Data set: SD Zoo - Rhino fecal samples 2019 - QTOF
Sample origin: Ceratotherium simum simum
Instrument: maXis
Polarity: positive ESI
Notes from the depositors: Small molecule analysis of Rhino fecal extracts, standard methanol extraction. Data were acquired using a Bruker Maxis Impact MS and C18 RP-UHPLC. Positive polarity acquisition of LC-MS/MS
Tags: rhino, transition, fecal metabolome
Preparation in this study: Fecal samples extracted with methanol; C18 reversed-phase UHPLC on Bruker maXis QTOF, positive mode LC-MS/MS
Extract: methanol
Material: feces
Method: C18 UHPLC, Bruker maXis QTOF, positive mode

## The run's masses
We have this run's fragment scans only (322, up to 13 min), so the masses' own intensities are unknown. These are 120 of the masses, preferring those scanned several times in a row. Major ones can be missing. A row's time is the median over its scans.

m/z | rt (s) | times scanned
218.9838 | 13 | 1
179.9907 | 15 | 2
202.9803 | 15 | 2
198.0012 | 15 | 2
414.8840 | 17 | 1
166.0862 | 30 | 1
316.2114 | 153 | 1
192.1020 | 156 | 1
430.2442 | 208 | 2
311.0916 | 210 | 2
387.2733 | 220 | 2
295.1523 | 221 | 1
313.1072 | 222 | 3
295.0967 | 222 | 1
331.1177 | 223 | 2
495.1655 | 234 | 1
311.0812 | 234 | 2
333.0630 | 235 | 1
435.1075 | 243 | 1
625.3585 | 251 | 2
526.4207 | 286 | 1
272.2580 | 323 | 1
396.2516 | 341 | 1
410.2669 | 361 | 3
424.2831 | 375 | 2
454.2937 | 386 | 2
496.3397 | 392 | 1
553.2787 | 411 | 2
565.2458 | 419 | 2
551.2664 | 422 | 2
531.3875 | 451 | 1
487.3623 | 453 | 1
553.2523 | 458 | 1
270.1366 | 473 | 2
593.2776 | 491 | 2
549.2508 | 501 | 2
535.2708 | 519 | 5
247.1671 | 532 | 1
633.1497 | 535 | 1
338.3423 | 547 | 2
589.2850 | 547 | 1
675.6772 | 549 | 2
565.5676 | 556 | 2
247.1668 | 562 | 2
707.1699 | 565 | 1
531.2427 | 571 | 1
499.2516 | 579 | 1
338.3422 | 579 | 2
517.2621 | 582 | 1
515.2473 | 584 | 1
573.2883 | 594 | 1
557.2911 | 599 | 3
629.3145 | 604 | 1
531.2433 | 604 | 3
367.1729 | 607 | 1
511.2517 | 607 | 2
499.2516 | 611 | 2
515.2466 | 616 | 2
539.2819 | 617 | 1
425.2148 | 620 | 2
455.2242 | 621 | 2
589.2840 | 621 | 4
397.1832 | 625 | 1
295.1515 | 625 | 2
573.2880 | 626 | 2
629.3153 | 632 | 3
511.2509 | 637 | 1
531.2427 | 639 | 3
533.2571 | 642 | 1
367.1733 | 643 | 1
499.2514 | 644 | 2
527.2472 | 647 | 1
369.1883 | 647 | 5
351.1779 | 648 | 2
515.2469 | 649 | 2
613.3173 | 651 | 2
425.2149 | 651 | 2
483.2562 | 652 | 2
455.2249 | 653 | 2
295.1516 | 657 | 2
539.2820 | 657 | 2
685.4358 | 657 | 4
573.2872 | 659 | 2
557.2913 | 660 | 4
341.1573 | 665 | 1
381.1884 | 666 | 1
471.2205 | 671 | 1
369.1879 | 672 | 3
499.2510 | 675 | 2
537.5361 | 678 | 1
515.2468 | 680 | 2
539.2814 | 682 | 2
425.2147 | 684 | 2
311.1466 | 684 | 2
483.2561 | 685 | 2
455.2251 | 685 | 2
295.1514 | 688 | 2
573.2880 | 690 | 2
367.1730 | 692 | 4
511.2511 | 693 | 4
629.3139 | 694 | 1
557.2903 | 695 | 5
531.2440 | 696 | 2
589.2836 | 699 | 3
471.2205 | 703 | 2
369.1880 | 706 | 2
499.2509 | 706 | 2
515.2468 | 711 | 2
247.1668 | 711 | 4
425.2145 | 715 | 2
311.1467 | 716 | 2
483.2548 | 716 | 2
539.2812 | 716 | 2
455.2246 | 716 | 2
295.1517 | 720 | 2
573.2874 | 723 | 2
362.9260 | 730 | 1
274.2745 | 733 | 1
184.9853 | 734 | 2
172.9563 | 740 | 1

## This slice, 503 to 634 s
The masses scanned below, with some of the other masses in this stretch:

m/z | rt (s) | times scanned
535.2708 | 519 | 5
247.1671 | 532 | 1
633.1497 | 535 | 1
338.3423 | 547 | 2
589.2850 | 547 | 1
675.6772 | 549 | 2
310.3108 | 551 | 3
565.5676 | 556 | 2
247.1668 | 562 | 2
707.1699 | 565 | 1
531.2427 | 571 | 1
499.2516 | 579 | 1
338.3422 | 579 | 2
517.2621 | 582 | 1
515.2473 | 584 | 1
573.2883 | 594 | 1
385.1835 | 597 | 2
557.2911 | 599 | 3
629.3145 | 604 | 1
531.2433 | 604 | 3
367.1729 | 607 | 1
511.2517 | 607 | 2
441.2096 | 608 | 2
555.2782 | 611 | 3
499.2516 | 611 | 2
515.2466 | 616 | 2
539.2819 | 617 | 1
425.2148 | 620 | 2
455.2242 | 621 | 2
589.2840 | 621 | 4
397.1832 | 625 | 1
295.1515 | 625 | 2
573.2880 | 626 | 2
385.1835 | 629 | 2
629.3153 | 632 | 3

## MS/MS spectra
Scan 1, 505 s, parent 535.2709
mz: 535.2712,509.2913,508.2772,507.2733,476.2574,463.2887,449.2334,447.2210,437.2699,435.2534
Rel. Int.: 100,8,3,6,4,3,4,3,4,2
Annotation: Likely siloxane background ion. A better scan would help confirm this.

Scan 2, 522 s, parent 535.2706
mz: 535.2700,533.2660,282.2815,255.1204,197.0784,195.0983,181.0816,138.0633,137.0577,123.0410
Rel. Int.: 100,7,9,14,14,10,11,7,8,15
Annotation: No annotation.

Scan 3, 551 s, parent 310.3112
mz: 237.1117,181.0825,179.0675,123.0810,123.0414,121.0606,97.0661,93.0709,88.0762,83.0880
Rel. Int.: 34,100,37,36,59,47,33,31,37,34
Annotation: Best ion formula, uncertain: C20H40NO+. A better scan would help confirm this. Some main peaks are unassigned, so the spectrum may be mixed.

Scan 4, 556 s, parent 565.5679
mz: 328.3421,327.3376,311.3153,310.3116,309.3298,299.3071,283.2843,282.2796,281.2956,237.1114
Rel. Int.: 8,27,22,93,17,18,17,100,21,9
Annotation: Likely formula C36H72N2O2 ([M+H]+, ion C36H73N2O2+). A better scan would help confirm this.
Possible structures for C36H72N2O2 [M+H]+ (probability): N-[2-(hexadecanoylamino)ethyl]octadecanamide, CCCCCCCCCCCCCCCCCC(=O)NCCNC(=O)CCCCCCCCCCCCCCC: 16%; N-[4-(hexadecanoylamino)butyl]hexadecanamide, CCCCCCCCCCCCCCCC(=O)NCCCCNC(=O)CCCCCCCCCCCCCCC: 7%; none of these: 77%

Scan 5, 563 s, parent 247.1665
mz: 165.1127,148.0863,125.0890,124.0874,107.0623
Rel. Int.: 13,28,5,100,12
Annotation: Fragments: 165.1127 C8H13N4+, 148.0863 C8H10N3+, 124.0874 C6H10N3+. Best ion formula, uncertain: C12H19N6+.

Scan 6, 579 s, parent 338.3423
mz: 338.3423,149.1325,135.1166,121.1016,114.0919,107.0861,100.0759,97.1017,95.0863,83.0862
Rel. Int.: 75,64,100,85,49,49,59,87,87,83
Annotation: Peaks explained: 135.1166 C10H15+, 97.1017 C7H13+, 95.0863 C7H11+. Likely formula C22H43NO ([M+H]+, ion C22H44NO+). Class: Fatty Acyls.

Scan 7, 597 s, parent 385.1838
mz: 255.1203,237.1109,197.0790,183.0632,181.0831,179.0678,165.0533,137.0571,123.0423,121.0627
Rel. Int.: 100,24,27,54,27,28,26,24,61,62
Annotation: Best ion formula, uncertain: C17H30NaO8+.

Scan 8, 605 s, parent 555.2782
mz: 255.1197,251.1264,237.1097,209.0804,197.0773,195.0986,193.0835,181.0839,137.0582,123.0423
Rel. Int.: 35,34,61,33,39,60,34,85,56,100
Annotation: Candidate ion formulas, none certain: C26H44NaO11+, score 0.13.

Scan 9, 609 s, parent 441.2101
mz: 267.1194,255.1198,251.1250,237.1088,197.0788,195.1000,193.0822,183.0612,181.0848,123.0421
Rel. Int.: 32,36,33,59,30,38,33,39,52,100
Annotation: Unknown.

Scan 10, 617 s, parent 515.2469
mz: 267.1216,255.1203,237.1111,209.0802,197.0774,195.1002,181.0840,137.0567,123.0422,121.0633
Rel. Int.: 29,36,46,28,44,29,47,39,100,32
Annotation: Best ion formula, uncertain: C23H40NaO11+. A better scan would help confirm this.

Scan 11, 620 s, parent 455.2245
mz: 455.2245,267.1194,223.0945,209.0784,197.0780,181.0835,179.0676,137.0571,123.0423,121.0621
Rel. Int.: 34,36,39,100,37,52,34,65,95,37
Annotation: Likely formula C21H36O9 ([M+Na]+, ion C21H36NaO9+). A better scan would help confirm this.

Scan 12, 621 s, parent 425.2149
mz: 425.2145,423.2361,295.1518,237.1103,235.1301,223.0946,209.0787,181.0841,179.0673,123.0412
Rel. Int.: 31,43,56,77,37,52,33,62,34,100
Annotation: Likely formula C20H34O8 ([M+Na]+, ion C20H34NaO8+).

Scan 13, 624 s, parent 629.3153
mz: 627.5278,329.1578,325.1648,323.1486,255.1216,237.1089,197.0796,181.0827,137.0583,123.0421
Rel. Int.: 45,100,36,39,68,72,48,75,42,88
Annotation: Candidate ion formulas, none certain: C29H50NaO13+, score 0.11.

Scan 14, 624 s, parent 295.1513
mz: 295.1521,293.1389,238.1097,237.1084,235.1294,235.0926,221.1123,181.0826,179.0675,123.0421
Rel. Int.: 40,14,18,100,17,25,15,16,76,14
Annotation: Best ion formula, uncertain: C14H24NaO5+.
Possible structures for C14H24O5 [M+Na]+ (probability): 1,2-bis[(4S)-2,2-dimethyl-1,3-dioxolan-4-yl]but-3-en-2-ol, C=CC(O)(CC1COC(C)(C)O1)C1COC(C)(C)O1: 16%; none of these: 84%

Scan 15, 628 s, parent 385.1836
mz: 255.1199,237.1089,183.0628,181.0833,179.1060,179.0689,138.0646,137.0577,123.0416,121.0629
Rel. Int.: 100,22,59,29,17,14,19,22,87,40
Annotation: Best ion formula, uncertain: C17H30NaO8+.

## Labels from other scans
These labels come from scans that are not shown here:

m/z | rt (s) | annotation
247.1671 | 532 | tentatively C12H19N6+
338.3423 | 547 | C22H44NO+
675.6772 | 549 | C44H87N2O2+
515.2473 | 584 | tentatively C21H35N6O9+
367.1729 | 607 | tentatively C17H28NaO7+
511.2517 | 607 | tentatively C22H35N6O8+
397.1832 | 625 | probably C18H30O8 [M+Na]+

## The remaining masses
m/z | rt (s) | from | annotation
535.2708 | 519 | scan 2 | not assigned
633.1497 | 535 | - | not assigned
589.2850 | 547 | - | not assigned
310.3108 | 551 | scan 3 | tentatively C20H40NO+ (the spectrum may be mixed)
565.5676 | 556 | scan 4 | probably C36H72N2O2 [M+H]+
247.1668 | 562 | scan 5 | tentatively C12H19N6+
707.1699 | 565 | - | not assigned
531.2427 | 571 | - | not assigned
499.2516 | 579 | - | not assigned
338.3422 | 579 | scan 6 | probably C22H43NO [M+H]+
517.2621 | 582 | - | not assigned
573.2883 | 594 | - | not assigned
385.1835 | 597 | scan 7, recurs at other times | tentatively C17H30NaO8+ (perhaps background, or a peak's tail)
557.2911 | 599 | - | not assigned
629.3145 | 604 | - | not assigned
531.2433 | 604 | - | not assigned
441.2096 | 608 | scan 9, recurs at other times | not assigned (perhaps background, or a peak's tail)
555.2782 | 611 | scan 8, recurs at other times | not assigned (perhaps background, or a peak's tail)
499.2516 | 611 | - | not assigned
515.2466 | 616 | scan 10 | tentatively C23H40NaO11+
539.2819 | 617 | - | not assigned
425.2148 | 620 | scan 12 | probably C20H34O8 [M+Na]+
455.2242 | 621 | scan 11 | probably C21H36O9 [M+Na]+
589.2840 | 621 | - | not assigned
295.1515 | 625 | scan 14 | tentatively C14H24NaO5+
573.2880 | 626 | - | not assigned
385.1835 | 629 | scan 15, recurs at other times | tentatively C17H30NaO8+ (perhaps background, or a peak's tail)
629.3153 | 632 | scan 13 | not assigned